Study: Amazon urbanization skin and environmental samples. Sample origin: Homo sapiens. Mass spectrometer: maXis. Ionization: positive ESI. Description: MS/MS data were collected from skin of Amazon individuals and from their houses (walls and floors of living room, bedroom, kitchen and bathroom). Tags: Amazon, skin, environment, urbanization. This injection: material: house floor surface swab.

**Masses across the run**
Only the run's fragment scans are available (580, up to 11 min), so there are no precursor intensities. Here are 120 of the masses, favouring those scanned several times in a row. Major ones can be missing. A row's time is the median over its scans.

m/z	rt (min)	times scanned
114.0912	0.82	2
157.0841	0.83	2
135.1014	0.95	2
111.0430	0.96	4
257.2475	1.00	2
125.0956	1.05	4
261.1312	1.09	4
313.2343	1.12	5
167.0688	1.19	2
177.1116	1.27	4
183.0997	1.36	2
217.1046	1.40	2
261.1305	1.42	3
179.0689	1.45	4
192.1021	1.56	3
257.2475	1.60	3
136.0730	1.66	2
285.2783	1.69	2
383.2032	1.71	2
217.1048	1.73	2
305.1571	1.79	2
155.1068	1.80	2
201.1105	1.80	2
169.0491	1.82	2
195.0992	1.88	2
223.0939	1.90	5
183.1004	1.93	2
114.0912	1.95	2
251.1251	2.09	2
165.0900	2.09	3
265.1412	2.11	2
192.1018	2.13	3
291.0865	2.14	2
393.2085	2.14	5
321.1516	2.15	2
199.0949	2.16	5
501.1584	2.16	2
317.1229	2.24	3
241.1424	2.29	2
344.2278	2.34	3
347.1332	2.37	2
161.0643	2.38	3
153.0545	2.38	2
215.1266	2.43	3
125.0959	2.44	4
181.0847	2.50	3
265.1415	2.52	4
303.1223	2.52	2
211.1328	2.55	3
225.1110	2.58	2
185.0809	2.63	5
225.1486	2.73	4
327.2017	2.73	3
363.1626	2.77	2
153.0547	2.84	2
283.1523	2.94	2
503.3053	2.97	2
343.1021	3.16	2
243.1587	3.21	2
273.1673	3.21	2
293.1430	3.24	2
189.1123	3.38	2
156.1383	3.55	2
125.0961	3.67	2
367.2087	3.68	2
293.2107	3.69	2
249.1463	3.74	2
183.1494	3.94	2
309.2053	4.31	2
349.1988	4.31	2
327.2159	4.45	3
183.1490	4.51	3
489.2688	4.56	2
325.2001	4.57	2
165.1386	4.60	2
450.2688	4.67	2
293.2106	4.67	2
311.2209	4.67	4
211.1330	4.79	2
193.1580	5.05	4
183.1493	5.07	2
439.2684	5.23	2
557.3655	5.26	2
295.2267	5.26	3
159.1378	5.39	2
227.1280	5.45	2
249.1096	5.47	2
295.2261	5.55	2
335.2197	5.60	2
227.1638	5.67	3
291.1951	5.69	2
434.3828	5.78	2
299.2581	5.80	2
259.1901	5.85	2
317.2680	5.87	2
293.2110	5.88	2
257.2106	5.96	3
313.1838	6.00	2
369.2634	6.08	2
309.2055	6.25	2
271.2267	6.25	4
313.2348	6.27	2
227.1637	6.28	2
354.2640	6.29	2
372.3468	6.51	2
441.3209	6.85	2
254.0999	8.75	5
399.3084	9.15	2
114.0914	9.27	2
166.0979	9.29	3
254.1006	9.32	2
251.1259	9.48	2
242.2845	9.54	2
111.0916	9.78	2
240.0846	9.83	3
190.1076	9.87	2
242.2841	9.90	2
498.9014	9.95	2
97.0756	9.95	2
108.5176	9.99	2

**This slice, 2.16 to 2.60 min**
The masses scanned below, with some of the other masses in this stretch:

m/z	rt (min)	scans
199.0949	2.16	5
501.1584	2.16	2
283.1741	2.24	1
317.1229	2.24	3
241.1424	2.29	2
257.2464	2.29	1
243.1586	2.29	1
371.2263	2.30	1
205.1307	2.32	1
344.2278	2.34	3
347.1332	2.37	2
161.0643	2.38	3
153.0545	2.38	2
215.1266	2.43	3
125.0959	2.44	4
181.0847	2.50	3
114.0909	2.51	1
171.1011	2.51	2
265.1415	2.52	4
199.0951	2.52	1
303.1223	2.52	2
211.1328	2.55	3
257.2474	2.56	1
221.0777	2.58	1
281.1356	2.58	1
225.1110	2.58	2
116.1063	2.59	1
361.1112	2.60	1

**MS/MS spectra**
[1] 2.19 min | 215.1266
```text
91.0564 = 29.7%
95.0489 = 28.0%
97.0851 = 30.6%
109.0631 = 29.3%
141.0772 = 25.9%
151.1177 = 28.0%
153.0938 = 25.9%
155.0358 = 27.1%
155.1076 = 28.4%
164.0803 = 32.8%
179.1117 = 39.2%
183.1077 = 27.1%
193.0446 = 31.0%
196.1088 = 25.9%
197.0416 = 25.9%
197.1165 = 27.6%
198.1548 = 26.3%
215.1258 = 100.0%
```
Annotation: Losses from the precursor: H2O to 197.1165.

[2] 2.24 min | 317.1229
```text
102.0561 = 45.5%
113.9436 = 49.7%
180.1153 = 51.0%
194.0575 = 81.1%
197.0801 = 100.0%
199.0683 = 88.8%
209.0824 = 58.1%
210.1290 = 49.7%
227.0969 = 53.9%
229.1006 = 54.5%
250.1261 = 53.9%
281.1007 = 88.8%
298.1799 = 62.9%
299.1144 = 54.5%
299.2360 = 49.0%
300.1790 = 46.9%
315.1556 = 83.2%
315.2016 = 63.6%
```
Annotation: Ion formula probably C14H21O8+. Much of the strong signal is not assigned to this ion.

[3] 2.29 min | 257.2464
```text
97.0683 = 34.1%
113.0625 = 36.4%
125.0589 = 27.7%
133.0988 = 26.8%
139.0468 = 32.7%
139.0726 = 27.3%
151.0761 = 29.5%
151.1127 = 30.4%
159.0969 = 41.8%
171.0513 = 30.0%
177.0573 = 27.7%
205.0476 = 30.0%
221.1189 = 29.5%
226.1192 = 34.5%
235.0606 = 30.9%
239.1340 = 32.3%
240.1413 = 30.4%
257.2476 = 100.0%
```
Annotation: Ion formula probably C16H33O2+. This scan alone may not settle the call. Much of the strong signal is not assigned to this ion.

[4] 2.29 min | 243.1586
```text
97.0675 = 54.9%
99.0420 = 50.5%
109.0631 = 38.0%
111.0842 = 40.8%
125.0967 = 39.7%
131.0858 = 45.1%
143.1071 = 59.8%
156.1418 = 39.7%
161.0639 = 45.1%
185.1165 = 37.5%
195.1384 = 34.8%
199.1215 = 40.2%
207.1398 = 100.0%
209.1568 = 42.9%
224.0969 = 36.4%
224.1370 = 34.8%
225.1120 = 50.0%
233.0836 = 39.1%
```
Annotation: Ion formula probably C13H23O4+. Much of the strong signal is not assigned to this ion.

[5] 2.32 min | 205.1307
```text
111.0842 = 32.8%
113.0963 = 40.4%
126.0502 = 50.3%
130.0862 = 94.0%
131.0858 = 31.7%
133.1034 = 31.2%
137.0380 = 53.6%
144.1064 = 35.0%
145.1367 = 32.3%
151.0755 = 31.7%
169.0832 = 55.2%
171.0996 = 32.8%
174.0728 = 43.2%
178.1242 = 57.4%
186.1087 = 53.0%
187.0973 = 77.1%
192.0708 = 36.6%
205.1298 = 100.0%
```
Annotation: Ion formula probably C10H18N2NaO+. The call may need more than this one scan. Much of the strong signal is not assigned to this ion.

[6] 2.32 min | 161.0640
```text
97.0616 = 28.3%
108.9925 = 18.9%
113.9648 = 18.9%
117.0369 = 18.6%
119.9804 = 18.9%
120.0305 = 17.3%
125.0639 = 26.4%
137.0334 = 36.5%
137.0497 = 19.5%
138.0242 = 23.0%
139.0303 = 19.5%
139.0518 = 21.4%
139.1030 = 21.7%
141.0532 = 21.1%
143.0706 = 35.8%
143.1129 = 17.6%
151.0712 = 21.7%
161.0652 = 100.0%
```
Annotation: No annotation.

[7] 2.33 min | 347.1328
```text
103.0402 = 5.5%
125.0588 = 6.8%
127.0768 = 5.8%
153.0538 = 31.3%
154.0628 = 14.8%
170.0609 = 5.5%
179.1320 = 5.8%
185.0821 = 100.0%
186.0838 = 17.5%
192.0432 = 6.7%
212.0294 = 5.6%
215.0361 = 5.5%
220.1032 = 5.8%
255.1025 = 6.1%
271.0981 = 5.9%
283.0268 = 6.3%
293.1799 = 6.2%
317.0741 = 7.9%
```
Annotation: Ion C15H23O9+, likely [M+H]+ of C15H22O9; structure open. Confidence 0.82. Class: Organooxygen compounds.
Peak formulas, by exact mass:
- 125.0588 C7H9O2+
- 153.0538 C8H9O3+
- 154.0628 C8H10O3+•
- 185.0821 C9H13O4+

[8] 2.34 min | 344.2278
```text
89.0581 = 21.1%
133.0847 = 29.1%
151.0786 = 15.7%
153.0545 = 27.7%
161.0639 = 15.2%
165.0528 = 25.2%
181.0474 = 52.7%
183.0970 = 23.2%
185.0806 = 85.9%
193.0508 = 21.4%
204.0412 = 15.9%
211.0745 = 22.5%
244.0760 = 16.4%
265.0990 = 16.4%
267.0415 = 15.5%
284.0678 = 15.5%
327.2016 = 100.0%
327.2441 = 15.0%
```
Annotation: Ion formula probably C14H34NO8+. The call may need more than this one scan. Much of the strong signal is not assigned to this ion.

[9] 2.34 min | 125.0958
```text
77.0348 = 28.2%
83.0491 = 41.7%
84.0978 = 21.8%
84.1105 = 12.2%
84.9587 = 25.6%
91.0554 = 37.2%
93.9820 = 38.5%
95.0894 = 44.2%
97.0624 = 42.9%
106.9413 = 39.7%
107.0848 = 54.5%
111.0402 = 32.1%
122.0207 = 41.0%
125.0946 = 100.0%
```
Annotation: Ion C8H13O+, likely [M+H]+ of C8H12O; structure open. Much of the strong signal is not assigned to this ion.

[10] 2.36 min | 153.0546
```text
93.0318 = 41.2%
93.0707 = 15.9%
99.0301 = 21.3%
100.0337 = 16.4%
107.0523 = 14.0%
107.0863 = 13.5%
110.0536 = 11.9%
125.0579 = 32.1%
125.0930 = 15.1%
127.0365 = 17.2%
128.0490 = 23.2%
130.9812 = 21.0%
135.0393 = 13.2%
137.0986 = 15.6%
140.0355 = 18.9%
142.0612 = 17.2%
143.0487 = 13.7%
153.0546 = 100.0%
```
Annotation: Ion C8H9O3+, likely [M+H]+ of C8H8O3; structure open. Much of the strong signal is not assigned to this ion.

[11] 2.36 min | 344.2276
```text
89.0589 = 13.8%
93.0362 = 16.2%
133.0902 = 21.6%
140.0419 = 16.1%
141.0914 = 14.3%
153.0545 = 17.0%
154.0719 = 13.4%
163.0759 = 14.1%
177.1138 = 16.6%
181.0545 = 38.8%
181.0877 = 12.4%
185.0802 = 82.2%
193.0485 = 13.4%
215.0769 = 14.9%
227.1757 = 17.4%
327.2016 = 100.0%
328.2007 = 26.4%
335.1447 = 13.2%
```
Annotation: Ion formula probably C14H34NO8+. The call may need more than this one scan.

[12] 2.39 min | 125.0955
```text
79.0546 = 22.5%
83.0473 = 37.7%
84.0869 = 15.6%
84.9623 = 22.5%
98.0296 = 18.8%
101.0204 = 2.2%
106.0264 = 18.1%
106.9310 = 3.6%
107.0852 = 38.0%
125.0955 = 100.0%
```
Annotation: Ion formula probably C8H13O+.

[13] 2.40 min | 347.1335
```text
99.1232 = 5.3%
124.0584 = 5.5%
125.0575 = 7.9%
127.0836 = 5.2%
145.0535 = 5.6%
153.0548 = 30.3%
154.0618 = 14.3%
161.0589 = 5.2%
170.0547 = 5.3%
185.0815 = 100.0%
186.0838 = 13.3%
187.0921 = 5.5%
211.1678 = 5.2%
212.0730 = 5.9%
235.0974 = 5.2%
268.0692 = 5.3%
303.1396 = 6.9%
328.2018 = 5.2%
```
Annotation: Ion C15H23O9+, likely [M+H]+ of C15H22O9; structure open. Confidence 0.82.
Peak formulas, by exact mass:
- 153.0548 C8H9O3+
- 154.0618 C8H10O3+•
- 161.0589 C10H9O2+
- 185.0815 C9H13O4+
- 235.0974 C13H15O4+

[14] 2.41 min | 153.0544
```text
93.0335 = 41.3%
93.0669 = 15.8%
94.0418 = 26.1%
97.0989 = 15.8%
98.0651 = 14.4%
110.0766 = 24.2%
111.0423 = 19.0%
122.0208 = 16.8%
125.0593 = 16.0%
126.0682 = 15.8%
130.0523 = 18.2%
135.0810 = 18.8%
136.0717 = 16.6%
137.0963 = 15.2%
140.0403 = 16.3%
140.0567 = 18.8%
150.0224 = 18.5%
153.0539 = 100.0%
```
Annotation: The ion is C8H9O3+. Much of the strong signal is not assigned to this ion.

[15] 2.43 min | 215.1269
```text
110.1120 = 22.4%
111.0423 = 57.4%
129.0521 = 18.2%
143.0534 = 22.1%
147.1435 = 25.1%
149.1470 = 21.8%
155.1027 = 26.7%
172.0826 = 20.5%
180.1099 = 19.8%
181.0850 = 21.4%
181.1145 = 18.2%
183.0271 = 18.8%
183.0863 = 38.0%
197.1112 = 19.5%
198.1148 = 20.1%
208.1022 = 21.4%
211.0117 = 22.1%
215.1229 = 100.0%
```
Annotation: Unassigned.

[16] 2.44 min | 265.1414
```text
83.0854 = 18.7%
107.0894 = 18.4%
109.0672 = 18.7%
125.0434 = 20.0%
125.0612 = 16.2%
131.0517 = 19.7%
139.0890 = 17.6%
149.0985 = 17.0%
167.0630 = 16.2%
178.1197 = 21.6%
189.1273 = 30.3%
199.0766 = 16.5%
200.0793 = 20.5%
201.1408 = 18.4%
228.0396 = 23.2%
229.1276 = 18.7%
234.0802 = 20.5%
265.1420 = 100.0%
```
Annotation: Ion formula probably C15H21O4+. This scan alone may not settle the call. Much of the strong signal is not assigned to this ion.

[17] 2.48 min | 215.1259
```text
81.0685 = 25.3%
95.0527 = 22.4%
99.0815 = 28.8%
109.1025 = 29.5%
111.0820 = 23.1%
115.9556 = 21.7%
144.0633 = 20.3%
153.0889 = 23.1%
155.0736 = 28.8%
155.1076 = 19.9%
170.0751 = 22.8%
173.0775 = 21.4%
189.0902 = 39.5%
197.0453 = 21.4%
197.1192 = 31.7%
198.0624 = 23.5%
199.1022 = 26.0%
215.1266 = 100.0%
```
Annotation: Unknown.

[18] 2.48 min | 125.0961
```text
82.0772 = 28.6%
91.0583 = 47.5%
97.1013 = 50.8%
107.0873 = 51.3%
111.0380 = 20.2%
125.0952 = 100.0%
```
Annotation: Ion C8H13O+, likely [M+H]+ of C8H12O; structure open.

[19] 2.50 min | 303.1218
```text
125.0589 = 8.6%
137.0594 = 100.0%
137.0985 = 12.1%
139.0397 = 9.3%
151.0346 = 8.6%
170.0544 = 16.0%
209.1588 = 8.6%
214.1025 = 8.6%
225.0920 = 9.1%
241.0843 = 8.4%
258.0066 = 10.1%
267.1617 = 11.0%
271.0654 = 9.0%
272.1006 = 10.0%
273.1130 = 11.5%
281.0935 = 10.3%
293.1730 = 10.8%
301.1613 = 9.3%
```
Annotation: The ion is C17H19O5+. This scan alone may not settle the call. Confidence 0.93.
Peak formulas, by exact mass:
- 125.0589 C7H9O2+
- 137.0594 C8H9O2+
- 139.0397 C7H7O3+
- 225.0920 C15H13O2+
- 241.0843 C15H13O3+
- 273.1130 C16H17O4+

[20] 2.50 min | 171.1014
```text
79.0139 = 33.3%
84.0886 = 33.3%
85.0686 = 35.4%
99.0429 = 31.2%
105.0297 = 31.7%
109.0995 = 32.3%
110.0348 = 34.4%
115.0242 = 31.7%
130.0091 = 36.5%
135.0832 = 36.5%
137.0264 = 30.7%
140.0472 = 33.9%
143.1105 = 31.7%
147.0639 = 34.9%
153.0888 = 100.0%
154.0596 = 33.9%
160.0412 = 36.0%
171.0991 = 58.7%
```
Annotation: Unknown.

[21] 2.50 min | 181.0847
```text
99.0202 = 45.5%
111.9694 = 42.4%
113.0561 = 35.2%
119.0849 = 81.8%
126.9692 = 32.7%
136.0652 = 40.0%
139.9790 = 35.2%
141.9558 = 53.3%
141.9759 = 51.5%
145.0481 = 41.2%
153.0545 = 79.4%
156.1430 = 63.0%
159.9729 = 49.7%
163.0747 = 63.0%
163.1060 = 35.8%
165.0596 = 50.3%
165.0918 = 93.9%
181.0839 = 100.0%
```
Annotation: Losses from the precursor: H2O to 163.0747, C2H4 to 153.0545. Tentative formulas, best first: C10H13O3+ 0.52. If right, neutral C10H12O3, [M+H]+. Assuming C10H13O3+: peaks explained: 163.0747 C10H11O2+, 153.0545 C8H9O3+, 119.0849 C9H11+.

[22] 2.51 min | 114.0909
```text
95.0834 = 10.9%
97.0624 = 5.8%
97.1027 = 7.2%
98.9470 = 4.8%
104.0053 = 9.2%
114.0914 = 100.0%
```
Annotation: The ion is C6H12NO+. This scan alone may not settle the call.

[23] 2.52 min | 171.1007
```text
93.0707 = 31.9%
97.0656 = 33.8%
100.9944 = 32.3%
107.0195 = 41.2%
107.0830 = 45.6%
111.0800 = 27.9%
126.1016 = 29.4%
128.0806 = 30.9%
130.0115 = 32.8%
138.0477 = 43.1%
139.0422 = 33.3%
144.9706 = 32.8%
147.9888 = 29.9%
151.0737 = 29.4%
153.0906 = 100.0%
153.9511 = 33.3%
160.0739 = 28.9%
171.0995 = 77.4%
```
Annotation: Losses from the precursor: H2O to 153.0906, C2H4O2 to 111.0800. Small ions: 97.0656 C6H9O+, 93.0707 C7H9+.

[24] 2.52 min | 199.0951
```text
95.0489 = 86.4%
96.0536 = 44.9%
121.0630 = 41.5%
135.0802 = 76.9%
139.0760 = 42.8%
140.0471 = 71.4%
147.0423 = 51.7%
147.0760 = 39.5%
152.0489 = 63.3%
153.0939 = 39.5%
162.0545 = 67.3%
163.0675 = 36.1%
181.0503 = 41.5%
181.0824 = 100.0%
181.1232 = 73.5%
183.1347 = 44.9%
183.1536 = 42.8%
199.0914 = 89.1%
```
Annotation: Not annotated.

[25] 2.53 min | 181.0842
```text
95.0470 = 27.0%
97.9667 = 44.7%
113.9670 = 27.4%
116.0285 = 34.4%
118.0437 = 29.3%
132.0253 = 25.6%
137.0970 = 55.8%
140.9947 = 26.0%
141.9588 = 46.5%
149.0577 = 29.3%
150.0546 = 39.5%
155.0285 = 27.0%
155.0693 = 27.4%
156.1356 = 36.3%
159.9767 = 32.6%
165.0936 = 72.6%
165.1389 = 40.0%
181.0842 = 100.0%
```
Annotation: Losses from the precursor: CH4O to 149.0577.

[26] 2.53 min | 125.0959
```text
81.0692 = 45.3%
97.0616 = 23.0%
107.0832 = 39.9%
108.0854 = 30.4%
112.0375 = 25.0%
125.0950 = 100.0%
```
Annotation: Ion C8H13O+, likely [M+H]+ of C8H12O; structure open.

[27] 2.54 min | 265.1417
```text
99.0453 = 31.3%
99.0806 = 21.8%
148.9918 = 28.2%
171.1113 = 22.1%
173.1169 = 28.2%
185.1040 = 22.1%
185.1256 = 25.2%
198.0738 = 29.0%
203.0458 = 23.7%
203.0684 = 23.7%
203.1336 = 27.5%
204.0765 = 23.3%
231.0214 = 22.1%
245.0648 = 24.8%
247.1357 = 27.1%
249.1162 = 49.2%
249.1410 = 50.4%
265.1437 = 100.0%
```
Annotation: Ion formula probably C15H21O4+. This scan alone may not settle the call. Much of the strong signal is not assigned to this ion.

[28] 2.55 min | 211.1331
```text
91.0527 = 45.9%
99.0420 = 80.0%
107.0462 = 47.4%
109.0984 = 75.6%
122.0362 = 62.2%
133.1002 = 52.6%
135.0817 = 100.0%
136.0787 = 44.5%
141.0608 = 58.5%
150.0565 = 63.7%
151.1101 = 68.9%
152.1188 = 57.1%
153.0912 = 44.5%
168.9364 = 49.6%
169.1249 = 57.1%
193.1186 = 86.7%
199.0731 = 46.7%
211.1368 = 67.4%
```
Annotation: Ion C12H19O3+, likely [M+H]+ of C12H18O3; structure open. Much of the strong signal is not assigned to this ion.

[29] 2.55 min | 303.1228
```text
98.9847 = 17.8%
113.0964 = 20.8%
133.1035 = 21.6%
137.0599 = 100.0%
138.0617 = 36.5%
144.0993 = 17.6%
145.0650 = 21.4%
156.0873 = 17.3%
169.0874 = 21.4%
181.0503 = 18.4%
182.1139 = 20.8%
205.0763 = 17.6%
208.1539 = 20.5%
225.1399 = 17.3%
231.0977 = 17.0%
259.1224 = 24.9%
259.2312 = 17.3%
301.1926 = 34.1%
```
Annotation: Ion formula probably C17H19O5+. Much of the strong signal is not assigned to this ion.

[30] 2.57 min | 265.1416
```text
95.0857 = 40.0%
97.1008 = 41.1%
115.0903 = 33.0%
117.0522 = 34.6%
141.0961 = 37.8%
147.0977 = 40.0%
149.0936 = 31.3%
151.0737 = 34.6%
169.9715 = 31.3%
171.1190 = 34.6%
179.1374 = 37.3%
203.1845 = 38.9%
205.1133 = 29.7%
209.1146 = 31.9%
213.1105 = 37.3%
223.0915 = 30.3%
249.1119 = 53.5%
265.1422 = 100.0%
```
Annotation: Ion formula probably C15H21O4+. This scan alone may not settle the call. Much of the strong signal is not assigned to this ion.

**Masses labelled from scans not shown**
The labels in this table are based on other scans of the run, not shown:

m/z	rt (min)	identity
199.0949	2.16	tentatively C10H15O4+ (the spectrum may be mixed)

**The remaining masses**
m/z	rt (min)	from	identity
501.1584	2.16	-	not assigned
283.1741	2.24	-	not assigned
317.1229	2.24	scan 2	tentatively C14H21O8+ (the spectrum may be mixed)
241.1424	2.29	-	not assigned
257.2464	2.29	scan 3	tentatively C16H33O2+ (the spectrum may be mixed)
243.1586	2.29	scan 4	tentatively C13H23O4+ (the spectrum may be mixed)
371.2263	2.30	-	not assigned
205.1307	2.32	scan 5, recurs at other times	tentatively C10H18N2NaO+ (the spectrum may be mixed) (perhaps background, or a peak's tail)
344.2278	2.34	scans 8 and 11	tentatively C14H34NO8+ (the spectrum may be mixed)
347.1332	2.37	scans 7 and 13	probably C15H22O9 [M+H]+
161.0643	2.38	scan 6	not assigned
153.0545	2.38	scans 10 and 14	probably C8H8O3 [M+H]+ (the spectrum may be mixed)
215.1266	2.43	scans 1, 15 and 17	not assigned
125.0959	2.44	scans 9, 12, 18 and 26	probably C8H12O [M+H]+ (the spectrum may be mixed)
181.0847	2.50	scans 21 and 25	not assigned
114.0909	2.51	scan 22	probably C6H12NO+
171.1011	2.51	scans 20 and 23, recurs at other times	not assigned (perhaps background, or a peak's tail)
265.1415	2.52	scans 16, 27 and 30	tentatively C15H21O4+ (the spectrum may be mixed)
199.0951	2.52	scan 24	not assigned
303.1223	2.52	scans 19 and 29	probably C17H19O5+
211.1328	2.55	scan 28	probably C12H18O3 [M+H]+ (the spectrum may be mixed)
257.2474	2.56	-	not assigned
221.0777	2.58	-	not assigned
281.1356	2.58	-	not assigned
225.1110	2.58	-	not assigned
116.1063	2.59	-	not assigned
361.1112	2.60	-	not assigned